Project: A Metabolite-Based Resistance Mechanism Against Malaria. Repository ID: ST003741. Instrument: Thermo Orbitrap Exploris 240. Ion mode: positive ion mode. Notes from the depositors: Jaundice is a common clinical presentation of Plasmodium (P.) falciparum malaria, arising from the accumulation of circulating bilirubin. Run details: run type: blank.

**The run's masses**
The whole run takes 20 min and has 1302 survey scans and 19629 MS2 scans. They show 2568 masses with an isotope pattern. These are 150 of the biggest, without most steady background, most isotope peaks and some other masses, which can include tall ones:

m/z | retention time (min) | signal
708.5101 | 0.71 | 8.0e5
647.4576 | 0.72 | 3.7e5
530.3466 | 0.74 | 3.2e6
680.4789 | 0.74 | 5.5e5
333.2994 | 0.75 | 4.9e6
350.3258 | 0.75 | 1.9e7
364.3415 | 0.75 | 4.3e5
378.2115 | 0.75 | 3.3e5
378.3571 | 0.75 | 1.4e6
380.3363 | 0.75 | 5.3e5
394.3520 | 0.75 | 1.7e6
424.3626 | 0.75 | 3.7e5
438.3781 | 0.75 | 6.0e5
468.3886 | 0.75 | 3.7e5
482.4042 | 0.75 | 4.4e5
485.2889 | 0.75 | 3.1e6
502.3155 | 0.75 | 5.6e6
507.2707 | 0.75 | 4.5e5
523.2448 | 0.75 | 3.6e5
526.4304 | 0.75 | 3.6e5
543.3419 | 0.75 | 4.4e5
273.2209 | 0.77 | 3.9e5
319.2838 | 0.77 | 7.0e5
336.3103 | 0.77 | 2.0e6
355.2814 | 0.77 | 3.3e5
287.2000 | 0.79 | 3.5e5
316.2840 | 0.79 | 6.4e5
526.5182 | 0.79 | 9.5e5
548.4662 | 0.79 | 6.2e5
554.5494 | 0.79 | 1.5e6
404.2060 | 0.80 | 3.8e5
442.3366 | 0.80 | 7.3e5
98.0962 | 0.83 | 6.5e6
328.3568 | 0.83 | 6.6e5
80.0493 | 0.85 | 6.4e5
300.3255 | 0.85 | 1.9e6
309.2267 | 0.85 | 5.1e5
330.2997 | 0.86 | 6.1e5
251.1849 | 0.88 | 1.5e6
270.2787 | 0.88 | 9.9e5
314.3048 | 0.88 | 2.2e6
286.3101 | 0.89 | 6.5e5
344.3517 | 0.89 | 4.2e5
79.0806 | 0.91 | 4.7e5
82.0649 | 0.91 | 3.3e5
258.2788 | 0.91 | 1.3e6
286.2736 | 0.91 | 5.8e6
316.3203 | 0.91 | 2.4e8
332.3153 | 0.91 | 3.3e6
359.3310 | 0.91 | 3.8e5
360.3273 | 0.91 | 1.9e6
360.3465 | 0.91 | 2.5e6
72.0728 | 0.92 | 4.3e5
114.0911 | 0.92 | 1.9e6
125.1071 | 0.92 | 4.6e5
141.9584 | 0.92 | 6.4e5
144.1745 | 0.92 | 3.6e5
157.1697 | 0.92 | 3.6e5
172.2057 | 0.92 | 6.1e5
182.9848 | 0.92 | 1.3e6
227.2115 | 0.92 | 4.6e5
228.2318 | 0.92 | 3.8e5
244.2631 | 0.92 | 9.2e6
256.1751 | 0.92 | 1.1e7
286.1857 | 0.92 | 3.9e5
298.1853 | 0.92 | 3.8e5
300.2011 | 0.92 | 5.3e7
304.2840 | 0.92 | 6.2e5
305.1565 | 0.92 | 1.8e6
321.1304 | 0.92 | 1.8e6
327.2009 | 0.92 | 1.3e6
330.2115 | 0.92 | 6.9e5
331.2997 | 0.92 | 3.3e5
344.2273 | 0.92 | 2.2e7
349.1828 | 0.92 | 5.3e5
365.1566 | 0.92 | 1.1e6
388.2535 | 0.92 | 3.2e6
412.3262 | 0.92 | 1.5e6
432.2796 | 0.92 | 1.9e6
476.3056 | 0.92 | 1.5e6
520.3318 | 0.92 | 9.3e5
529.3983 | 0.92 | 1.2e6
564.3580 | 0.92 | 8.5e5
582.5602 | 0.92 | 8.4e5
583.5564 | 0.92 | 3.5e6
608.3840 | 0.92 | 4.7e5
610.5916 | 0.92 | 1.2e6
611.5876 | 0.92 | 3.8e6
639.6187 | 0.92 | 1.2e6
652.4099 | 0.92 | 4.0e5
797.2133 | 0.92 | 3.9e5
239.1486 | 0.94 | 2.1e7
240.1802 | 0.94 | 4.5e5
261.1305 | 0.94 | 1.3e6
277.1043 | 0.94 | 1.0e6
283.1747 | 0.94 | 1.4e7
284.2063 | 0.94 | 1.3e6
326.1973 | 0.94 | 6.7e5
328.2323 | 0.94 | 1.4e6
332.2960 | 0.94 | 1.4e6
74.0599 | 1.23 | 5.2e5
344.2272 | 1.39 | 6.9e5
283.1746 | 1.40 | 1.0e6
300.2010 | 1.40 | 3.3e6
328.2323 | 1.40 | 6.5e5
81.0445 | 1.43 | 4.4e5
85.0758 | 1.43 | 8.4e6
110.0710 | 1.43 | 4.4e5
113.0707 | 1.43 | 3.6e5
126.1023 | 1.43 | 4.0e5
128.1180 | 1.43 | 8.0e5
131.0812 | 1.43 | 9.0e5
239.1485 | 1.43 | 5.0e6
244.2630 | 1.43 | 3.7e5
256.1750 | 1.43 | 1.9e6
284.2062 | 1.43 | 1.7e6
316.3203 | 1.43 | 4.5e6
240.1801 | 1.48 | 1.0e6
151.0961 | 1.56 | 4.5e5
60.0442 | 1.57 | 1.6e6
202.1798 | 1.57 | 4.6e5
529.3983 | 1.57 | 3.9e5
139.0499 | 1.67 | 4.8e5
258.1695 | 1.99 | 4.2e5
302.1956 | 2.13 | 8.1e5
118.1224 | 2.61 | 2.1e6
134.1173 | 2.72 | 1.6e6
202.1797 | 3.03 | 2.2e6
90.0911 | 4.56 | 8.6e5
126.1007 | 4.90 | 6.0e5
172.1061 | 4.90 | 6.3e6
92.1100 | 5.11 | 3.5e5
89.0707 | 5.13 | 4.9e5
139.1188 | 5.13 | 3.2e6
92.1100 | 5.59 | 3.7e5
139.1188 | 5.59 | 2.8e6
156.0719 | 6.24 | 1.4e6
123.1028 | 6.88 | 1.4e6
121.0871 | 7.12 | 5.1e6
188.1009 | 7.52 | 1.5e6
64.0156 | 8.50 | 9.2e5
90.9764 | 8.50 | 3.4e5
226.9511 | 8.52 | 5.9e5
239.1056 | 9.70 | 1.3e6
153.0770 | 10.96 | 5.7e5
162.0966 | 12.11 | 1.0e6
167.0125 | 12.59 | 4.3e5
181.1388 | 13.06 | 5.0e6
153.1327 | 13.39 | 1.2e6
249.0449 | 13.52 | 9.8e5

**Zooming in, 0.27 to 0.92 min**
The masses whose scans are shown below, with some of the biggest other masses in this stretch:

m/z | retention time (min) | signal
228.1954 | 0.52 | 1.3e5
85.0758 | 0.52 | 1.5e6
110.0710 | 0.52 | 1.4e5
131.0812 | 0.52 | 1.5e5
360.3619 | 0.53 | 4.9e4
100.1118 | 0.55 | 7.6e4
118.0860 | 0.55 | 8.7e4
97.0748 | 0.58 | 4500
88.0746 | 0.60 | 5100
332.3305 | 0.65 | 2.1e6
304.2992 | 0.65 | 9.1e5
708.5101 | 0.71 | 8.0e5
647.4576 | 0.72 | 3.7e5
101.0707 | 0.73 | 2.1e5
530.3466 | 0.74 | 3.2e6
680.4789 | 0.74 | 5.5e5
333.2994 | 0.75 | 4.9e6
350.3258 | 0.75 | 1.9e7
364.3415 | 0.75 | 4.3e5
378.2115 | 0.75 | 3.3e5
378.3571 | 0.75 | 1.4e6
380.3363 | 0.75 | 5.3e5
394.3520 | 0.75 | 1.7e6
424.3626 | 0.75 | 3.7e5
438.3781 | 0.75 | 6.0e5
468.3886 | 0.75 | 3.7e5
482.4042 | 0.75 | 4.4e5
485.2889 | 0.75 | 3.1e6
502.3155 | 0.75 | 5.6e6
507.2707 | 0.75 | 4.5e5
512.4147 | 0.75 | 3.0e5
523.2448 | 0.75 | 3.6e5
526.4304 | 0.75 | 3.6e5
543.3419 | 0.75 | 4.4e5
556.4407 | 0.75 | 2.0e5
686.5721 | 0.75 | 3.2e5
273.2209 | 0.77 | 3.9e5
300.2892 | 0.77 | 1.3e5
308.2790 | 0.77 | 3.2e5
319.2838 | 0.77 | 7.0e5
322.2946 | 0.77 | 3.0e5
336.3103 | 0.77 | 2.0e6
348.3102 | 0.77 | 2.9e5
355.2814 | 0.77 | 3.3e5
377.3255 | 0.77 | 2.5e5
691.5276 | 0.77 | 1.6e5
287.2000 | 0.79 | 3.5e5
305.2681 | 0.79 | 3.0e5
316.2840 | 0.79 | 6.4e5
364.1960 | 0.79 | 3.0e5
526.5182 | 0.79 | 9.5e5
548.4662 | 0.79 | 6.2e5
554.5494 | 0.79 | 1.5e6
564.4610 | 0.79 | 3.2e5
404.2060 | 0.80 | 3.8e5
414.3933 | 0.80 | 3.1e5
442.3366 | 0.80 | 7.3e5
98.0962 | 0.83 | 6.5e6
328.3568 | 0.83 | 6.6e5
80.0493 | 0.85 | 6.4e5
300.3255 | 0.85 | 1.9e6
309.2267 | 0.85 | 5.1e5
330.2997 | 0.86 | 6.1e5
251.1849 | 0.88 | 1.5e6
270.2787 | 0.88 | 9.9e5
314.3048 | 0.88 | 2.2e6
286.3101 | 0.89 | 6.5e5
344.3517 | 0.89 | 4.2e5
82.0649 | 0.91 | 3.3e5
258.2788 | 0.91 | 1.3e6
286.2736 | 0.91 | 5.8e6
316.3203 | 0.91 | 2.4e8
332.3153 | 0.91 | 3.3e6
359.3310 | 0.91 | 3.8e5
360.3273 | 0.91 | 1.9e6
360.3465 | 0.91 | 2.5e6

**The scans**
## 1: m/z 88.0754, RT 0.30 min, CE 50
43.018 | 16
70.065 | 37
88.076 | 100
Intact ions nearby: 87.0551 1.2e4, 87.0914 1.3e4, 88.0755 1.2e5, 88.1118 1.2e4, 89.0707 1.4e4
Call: Ion C4H10NO+, likely [M+H]+ of C4H9NO; structure open. Estimated probability 0.88.
Peak assignments:
- 43.018: C2H3O+ (C2H7N lost)
- 70.065: C4H8N+ (H2O lost)
- 88.076: precursor
Ranked candidates for C4H9NO [M+H]+:
- Dimethylacetamide, CC(=O)N(C)C 0.24
- 3-aminobutan-2-one, CC(=O)C(C)N 0.07
- pyrrolidin-3-ol, OC1CCNC1 0.04
- 2-(1-Aziridinyl)ethanol, OCCN1CC1 0.03
- none of these 0.62

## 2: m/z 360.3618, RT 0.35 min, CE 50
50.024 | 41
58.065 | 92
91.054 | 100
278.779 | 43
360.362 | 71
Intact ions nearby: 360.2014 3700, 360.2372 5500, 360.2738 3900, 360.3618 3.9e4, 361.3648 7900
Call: Composition C25H46N+; not identified further. Estimated probability 1.00.
Peak assignments:
- 58.065: C3H8N+
- 91.054: C7H7+
- 360.362: precursor

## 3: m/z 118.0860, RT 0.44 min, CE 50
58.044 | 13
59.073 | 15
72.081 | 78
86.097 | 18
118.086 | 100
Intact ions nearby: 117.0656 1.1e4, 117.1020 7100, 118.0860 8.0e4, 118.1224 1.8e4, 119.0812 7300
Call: Composition C5H12NO2+; not identified further. Estimated probability 1.00.
Peak assignments:
- 72.081: C4H10N+ (CH2O2 lost)
- 118.086: precursor

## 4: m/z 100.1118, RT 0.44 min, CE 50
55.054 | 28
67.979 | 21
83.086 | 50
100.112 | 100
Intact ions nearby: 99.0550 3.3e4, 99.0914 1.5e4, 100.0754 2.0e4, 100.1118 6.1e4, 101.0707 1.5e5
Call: Composition C6H14N+; not identified further. Estimated probability 1.00.
Peak assignments:
- 55.054: C4H7+ (C2H7N lost)
- 83.086: C6H11+ (NH3 lost)
- 100.112: precursor

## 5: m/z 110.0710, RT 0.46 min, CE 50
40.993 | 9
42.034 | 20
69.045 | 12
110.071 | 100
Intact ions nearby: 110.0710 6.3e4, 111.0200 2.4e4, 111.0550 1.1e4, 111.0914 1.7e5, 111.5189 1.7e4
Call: Composition C5H8N3+; not identified further. Estimated probability 1.00.
Peak assignments:
- 42.034: C2H4N+ (C3H4N2 lost)
- 69.045: C3H5N2+ (C2H3N lost)
- 110.071: precursor

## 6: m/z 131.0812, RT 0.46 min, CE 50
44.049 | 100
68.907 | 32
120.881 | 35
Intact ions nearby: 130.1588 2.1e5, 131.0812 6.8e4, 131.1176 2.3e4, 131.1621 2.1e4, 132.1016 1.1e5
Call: Composition C5H11N2O2+; not identified further. Estimated probability 0.93.
Peak assignments:
- 44.049: C2H6N+ (C3H5NO2 lost)

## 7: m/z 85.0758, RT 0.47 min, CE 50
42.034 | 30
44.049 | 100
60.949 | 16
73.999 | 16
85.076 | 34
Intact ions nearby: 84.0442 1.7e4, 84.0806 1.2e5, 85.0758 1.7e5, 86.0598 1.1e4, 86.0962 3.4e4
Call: Composition C4H9N2+; not identified further. Estimated probability 0.93.
Peak assignments:
- 42.034: C2H4N+ (C2H5N lost)
- 44.049: C2H6N+ (C2H3N lost)
- 85.076: precursor

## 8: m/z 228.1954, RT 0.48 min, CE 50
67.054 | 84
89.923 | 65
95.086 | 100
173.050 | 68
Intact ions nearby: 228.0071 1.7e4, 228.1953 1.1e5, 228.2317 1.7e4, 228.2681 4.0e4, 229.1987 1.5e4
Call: Composition C13H26NO2+; not identified further. Estimated probability 0.98.
Peak assignments:
- 67.054: C5H7+ (C8H19NO2 lost)
- 95.086: C7H11+ (C6H15NO2 lost)

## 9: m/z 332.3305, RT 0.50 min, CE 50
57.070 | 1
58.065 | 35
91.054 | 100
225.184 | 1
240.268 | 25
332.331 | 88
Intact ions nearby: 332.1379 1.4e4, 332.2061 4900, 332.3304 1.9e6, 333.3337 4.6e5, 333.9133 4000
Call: Composition C23H42N+; not identified further. Estimated probability 1.00.
Peak assignments:
- 58.065: C3H8N+
- 91.054: C7H7+
- 240.268: C16H34N+ (C7H8 lost)
- 332.331: precursor

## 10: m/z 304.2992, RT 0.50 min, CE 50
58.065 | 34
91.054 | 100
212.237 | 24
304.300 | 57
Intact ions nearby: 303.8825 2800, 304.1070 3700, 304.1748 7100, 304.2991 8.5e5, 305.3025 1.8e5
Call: Benzododecinium, CCCCCCCCCCCC[N+](C)(C)Cc1ccccc1 or a close isomer (C21H38N, [M]+). Estimated probability 0.97.
Peak assignments:
- 58.065: C3H8N+
- 91.054: C7H7+
- 212.237: C14H30N+ (C7H8 lost)
- 304.300: precursor

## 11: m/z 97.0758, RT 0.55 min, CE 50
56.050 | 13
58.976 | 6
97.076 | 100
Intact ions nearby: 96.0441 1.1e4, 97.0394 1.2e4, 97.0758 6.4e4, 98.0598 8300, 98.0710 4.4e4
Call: Composition C5H9N2+; not identified further. Estimated probability 0.98.
Peak assignments:
- 56.050: C3H6N+ (C2H3N lost)
- 97.076: precursor

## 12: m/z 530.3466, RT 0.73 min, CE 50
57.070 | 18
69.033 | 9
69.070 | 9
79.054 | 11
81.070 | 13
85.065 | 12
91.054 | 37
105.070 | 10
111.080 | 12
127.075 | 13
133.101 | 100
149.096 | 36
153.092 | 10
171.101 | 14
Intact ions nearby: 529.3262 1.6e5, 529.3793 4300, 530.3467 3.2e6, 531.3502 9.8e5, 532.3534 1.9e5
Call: Composition C31H48NO6+; not identified further. Estimated probability 0.97.
Peak assignments:
- 57.070: C4H9+
- 69.033: C4H5O+
- 69.070: C5H9+
- 79.054: C6H7+
- 81.070: C6H9+
- 85.065: C5H9O+
- 91.054: C7H7+
- 105.070: C8H9+
- 111.080: C7H11O+
- 127.075: C7H11O2+
- 133.101: C10H13+
- 149.096: C10H13O+
- 153.092: C9H13O2+
- 171.101: C9H15O3+

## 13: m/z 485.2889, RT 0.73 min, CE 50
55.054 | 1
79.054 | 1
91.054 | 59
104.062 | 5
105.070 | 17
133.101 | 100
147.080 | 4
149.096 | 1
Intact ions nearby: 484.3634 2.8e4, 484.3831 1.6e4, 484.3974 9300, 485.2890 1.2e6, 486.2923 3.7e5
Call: C29H40O6, [M+H]+: CCCc1ccc(C2OC(C(O)CO)C3OC(c4ccc(CCC)cc4)OC(CCC)C3O2)cc1 or an isomer (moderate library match).
Peak assignments:
- 91.054: C7H7+
- 105.070: C8H9+
- 133.101: C10H13+
- 147.080: C10H11O+
- 149.096: C10H13O+

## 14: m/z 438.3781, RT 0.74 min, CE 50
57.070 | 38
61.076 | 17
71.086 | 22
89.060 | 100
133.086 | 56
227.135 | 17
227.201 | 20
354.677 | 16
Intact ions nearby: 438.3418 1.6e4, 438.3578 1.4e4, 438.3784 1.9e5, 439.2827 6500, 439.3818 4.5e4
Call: Ion C23H52NO6+, likely [M+NH4]+ of C23H48O6; structure open. Estimated probability 0.93.
Peak assignments:
- 57.070: C4H9+
- 71.086: C5H11+
- 227.201: C14H27O2+
Ranked candidates for C23H48O6 [M+NH4]+:
- 2-[2-[2-[2-(2-tridecoxyethoxy)ethoxy]ethoxy]ethoxy]ethanol, CCCCCCCCCCCCCOCCOCCOCCOCCOCCO 0.28
- none of these 0.72

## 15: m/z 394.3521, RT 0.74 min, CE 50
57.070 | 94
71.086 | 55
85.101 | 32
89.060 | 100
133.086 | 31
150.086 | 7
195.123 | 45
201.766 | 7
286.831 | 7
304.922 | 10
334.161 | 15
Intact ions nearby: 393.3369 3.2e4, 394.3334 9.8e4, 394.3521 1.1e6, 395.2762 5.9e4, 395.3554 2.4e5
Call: Ion C21H48NO5+, likely [M+NH4]+ of C21H44O5; structure open. Estimated probability 0.95.
Peak assignments:
- 57.070: C4H9+
- 71.086: C5H11+
- 85.101: C6H13+
- 195.123: C8H19O5+ (C13H29N lost)

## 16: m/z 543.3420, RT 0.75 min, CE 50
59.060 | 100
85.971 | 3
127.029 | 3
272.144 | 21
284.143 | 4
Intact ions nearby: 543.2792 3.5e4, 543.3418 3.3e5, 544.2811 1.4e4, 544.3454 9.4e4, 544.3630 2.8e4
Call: Composition C31H47N2O6+; not identified further. This ion alone may not settle the call. Estimated probability 0.98.
Peak assignments:
- 59.060: C2H7N2+
- 272.144: C20H18N+

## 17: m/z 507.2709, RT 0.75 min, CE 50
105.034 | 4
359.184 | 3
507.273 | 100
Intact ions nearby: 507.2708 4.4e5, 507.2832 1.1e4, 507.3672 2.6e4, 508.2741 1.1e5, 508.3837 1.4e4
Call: Appears at about the same time as scan 13, and the two masses fit one molecule, C29H40O6, as [M+H]+ there and [M+Na]+ here. [M+Na]+ of C29H40O6, probably CCCc1ccc(C2OC(C(O)CO)C3OC(c4ccc(CCC)cc4)OC(CCC)C3O2)cc1. This ion alone may not settle the call. Estimated probability 0.81.
Peak assignments:
- 105.034: C7H5O+
- 359.184: C21H27O5+ (C8H13NaO lost)
- 507.273: precursor

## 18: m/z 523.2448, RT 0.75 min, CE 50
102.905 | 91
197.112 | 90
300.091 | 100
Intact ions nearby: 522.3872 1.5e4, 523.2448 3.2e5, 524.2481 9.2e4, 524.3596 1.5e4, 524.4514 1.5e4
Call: Appears at about the same time as scan 17, and together they fit one molecule, C29H40O6, as [M+Na]+ there and [M+K]+ here. That would make the ion C29H40KO6+.

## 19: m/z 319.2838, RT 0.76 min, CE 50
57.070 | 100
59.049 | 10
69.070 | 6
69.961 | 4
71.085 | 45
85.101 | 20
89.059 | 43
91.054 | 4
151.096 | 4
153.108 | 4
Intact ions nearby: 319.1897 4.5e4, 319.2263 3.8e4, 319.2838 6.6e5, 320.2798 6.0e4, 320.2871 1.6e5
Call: C18H38O4, seen as [M+H]+. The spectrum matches Triethylene Glycol Monododecyl Ether, CCCCCCCCCCCCOCCOCCOCCO (MSI level 2). Chain, branch and double-bond positions are not determined.
Peak assignments:
- 57.070: C4H9+
- 69.070: C5H9+
- 71.085: C5H11+
- 85.101: C6H13+

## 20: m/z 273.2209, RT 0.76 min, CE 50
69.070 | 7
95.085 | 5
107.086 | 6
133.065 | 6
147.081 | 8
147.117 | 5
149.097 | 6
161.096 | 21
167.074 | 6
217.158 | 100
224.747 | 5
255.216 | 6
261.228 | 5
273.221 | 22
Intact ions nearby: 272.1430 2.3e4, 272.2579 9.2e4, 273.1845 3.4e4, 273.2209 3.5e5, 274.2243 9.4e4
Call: Tentative composition C19H29O+. Estimated probability 0.73.
Peak assignments:
- 69.070: C5H9+
- 95.085: C7H11+ (C12H18O lost)
- 107.086: C8H11+ (C11H18O lost)
- 133.065: C9H9O+ (C10H20 lost)
- 147.081: C10H11O+ (C9H18 lost)
- 147.117: C11H15+ (C8H14O lost)
- 161.096: C11H13O+ (C8H16 lost)
- 217.158: C15H21O+ (C4H8 lost)
- 273.221: precursor

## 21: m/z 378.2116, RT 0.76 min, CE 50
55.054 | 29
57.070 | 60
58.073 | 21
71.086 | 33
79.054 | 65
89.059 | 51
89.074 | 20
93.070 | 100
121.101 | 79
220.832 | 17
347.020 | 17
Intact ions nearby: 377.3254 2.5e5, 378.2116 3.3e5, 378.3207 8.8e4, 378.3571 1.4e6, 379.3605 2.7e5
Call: Ion C17H32NO8+, likely [M+NH4]+ of C17H28O8; structure open. Estimated probability 0.95.
Peak assignments:
- 55.054: C4H7+
- 57.070: C4H9+
- 71.086: C5H11+
- 79.054: C6H7+
- 89.059: C4H9O2+
- 93.070: C7H9+
- 121.101: C9H13+

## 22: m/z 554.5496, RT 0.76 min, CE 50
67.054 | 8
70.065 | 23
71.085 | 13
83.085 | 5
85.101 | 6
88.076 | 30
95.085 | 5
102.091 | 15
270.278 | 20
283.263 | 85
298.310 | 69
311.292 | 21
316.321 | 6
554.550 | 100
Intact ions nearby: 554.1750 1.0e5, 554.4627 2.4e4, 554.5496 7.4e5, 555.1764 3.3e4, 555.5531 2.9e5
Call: Composition C35H72NO3+; not identified further. Estimated probability 0.99.
Peak assignments:
- 67.054: C5H7+
- 71.085: C5H11+
- 83.085: C6H11+
- 85.101: C6H13+
- 95.085: C7H11+
- 283.263: C18H35O2+
- 298.310: C19H40NO+
- 316.321: C19H42NO2+
- 554.550: precursor

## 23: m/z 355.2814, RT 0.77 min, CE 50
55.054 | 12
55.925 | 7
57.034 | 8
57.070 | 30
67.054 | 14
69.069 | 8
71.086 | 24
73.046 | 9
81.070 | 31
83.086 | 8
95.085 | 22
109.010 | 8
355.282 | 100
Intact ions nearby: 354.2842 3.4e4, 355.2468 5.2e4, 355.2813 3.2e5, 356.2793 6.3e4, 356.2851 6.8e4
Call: [M+Na]+ of C19H40O4; a weak lead is 2-[2-(2-tridecoxyethoxy)ethoxy]ethanol, CCCCCCCCCCCCCOCCOCCOCCO or something close to it. Estimated probability 0.52. Likely class: Organooxygen compounds. This ion alone may not settle the call.
Peak assignments:
- 55.054: C4H7+
- 57.034: C3H5O+
- 57.070: C4H9+
- 67.054: C5H7+
- 69.069: C5H9+
- 71.086: C5H11+
- 81.070: C6H9+
- 83.086: C6H11+
- 95.085: C7H11+
- 355.282: precursor

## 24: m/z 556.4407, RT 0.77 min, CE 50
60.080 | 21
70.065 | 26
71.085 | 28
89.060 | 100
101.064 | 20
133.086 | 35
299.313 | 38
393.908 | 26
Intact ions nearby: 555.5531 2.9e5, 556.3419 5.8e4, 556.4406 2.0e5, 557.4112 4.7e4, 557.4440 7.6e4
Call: Composition C28H62NO9+; not identified further. Estimated probability 0.97.
Peak assignments:
- 71.085: C5H11+
- 89.060: C4H9O2+
- 133.086: C6H13O3+

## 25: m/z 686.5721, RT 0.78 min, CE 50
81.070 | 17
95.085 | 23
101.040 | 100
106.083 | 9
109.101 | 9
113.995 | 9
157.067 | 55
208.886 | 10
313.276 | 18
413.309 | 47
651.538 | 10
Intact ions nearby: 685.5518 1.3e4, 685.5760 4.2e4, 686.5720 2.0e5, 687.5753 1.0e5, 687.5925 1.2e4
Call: Unknown.

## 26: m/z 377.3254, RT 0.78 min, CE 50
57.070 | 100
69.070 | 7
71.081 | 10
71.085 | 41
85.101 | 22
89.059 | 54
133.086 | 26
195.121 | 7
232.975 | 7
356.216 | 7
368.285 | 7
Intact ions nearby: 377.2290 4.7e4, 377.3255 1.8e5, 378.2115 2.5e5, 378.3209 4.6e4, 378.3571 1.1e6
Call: Elutes with scan 15, and together they fit one molecule, C21H44O5, as [M+NH4]+ there and [M+H]+ here. [M+H]+ of C21H44O5; a weak lead is 2-[2-[2-(2-tridecoxyethoxy)ethoxy]ethoxy]ethanol, CCCCCCCCCCCCCOCCOCCOCCOCCO or something close to it. Estimated probability 0.54.
Peak assignments:
- 57.070: C4H9+
- 69.070: C5H9+
- 71.085: C5H11+
- 85.101: C6H13+

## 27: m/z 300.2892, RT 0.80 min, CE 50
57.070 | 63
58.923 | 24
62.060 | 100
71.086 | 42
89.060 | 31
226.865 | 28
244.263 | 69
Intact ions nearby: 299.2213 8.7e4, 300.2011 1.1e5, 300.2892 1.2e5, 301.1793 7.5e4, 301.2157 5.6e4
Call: [M+H]+ of C18H37NO2; a weak lead is Palmitoylethanolamide, CCCCCCCCCCCCCCCC(=O)NCCO or something close to it. Estimated probability 0.65. The spectrum may be mixed.
Peak assignments:
- 57.070: C4H9+
- 62.060: C2H8NO+
- 71.086: C5H11+
- 244.263: C15H34NO+ (C3H4O lost)
Ranked candidates for C18H37NO2 [M+H]+:
- Palmitoylethanolamide, CCCCCCCCCCCCCCCC(=O)NCCO 0.26
- none of these 0.74

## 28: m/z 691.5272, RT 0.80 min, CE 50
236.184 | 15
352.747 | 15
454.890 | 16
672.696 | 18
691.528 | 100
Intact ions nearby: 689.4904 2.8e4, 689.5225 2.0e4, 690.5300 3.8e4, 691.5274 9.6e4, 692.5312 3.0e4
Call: Reads as inorganic or metal-containing ion. Estimated probability 0.65.

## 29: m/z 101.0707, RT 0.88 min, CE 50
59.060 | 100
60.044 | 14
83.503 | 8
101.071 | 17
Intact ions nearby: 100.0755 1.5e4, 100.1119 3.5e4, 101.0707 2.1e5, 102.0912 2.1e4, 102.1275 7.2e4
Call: Ion C4H9N2O+, likely [M+H]+ of C4H8N2O; structure open. Estimated probability 0.98. Likely class: Carboxylic acids and derivatives.
Peak assignments:
- 59.060: C2H7N2+ (C2H2O lost)
- 60.044: C2H6NO+ (C2H3N lost)
- 101.071: precursor

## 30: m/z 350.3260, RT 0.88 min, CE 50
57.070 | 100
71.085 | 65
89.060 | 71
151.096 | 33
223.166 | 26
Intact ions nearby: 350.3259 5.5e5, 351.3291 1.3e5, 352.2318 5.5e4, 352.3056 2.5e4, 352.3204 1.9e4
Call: Appears at about the same time as scan 23, and the two masses fit one molecule, C19H40O4, as [M+Na]+ there and [M+NH4]+ here. That would make the ion C19H44NO4+.
Peak assignments:
- 57.070: C4H9+
- 71.085: C5H11+
- 151.096: C6H15O4+ (C13H29N lost)
Ranked candidates for C19H40O4 [M+NH4]+:
- 2-[2-(2-tridecoxyethoxy)ethoxy]ethanol, CCCCCCCCCCCCCOCCOCCOCCO 0.46
- 2-[2-[2-(11-methyldodecoxy)ethoxy]ethoxy]ethanol, CC(C)CCCCCCCCCCOCCOCCOCCO 0.07
- none of these 0.47

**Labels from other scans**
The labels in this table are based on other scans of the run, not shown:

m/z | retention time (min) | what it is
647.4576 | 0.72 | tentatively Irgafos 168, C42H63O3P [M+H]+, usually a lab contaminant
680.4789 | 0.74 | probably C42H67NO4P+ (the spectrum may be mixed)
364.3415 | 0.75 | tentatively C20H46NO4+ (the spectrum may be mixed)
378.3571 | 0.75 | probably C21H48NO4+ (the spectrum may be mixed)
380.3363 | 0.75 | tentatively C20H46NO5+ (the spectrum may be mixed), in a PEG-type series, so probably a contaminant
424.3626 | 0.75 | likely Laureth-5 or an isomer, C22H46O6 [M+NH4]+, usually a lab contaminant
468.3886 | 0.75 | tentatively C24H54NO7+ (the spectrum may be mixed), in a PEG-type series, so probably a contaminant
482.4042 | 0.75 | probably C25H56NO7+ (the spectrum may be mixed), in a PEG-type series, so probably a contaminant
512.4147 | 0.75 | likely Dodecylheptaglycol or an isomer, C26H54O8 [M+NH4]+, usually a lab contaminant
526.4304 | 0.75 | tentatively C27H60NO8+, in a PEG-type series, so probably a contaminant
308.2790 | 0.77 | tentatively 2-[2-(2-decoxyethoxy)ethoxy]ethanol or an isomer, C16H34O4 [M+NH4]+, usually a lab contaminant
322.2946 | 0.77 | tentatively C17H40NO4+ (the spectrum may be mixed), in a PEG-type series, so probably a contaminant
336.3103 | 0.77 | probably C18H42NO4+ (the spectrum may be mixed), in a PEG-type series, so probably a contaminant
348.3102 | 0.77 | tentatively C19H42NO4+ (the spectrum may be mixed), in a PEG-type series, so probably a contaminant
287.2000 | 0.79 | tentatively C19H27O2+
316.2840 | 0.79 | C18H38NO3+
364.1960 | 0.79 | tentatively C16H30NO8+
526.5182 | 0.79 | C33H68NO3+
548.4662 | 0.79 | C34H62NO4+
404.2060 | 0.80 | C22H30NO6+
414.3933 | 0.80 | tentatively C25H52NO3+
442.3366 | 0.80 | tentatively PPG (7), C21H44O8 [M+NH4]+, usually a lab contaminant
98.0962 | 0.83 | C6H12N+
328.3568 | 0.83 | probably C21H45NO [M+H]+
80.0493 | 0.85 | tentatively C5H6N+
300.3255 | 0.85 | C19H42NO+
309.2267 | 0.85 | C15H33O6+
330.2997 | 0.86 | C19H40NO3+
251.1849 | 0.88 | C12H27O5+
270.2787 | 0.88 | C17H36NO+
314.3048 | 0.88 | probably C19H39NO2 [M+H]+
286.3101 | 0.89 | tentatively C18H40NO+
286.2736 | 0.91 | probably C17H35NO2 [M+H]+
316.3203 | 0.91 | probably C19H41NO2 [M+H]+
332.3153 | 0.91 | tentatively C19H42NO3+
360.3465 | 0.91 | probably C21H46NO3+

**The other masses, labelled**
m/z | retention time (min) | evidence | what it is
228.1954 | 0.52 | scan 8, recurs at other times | C13H26NO2+ (perhaps background, or a peak's tail)
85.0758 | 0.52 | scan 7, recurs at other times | C4H9N2+ (perhaps background, or a peak's tail)
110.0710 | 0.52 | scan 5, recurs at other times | C5H8N3+ (perhaps background, or a peak's tail)
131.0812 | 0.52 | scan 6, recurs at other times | C5H11N2O2+ (perhaps background, or a peak's tail)
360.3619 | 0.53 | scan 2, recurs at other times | C25H46N+ (perhaps background, or a peak's tail)
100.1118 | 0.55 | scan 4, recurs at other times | C6H14N+ (perhaps background, or a peak's tail)
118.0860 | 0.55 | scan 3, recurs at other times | C5H12NO2+ (perhaps background, or a peak's tail)
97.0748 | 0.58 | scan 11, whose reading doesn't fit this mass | unassigned
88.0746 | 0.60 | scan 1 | probably C4H9NO [M+H]+
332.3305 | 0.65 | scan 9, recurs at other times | C23H42N+ (perhaps background, or a peak's tail)
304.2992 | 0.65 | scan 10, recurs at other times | Benzododecinium or an isomer, C21H38N [M]+, usually a lab contaminant (perhaps background, or a peak's tail)
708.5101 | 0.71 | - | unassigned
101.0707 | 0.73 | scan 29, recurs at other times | probably C4H8N2O [M+H]+ (perhaps background, or a peak's tail)
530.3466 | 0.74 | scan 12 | C31H48NO6+
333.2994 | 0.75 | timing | probably [M+H]+ of the molecule that gives 355.2814 (tentatively 2-[2-(2-tridecoxyethoxy)ethoxy]ethanol or an isomer), usually a lab contaminant
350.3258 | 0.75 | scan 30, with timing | probably [M+NH4]+ of the molecule that gives 355.2814 (tentatively 2-[2-(2-tridecoxyethoxy)ethoxy]ethanol or an isomer), usually a lab contaminant
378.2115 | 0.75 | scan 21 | probably C17H28O8 [M+NH4]+
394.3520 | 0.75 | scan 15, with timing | probably [M+NH4]+ of the molecule that gives 377.3255 (C21H44O5), usually a lab contaminant
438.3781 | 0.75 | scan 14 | probably C23H48O6 [M+NH4]+, in a PEG-type series, so probably a contaminant
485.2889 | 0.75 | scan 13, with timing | probably [M+H]+ of the molecule that gives 507.2707 (C29H40O6)
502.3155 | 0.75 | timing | probably [M+NH4]+ of the molecule that gives 507.2707 (C29H40O6)
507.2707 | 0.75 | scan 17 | likely CCCc1ccc(C2OC(C(O)CO)C3OC(c4ccc(CCC)cc4)OC(CCC)C3O2)cc1, C29H40O6 [M+Na]+
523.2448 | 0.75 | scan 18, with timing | probably [M+K]+ of the molecule that gives 507.2707 (C29H40O6)
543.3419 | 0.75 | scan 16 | probably C31H47N2O6+
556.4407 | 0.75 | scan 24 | C28H62NO9+, in a PEG-type series, so probably a contaminant
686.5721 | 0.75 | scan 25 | unassigned
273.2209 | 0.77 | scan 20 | tentatively C19H29O+
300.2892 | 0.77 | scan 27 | tentatively Palmitoylethanolamide or an isomer, C18H37NO2 [M+H]+ (the spectrum may be mixed)
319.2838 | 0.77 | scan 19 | putatively Triethylene Glycol Monododecyl Ether or an isomer, C18H38O4 [M+H]+, usually a lab contaminant
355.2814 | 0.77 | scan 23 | tentatively 2-[2-(2-tridecoxyethoxy)ethoxy]ethanol or an isomer, C19H40O4 [M+Na]+, usually a lab contaminant
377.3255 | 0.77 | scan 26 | tentatively 2-[2-[2-(2-tridecoxyethoxy)ethoxy]ethoxy]ethanol or an isomer, C21H44O5 [M+H]+, usually a lab contaminant
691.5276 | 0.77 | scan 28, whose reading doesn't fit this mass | unassigned
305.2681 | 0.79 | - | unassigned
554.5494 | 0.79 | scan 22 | C35H72NO3+
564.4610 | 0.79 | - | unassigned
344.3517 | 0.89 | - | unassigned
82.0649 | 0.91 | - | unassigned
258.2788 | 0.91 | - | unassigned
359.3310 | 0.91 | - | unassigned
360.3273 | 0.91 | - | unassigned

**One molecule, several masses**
- At 0.75 min, 4 masses probably come from one molecule, likely CCCc1ccc(C2OC(C(O)CO)C3OC(c4ccc(CCC)cc4)OC(CCC)C3O2)cc1 (C29H40O6): 507.2707 [M+Na]+, 485.2889 [M+H]+, 502.3155 [M+NH4]+ and 523.2448 [M+K]+.
- At 0.77 min, 3 masses probably come from one molecule, tentatively 2-[2-(2-tridecoxyethoxy)ethoxy]ethanol or an isomer (C19H40O4), usually a lab contaminant: 355.2814 [M+Na]+, 333.2994 [M+H]+ and 350.3258 [M+NH4]+.
- At 0.77 min, 2 masses probably come from one molecule, tentatively 2-[2-[2-(2-tridecoxyethoxy)ethoxy]ethoxy]ethanol or an isomer (C21H44O5), usually a lab contaminant: 377.3255 [M+H]+ and 394.3520 [M+NH4]+.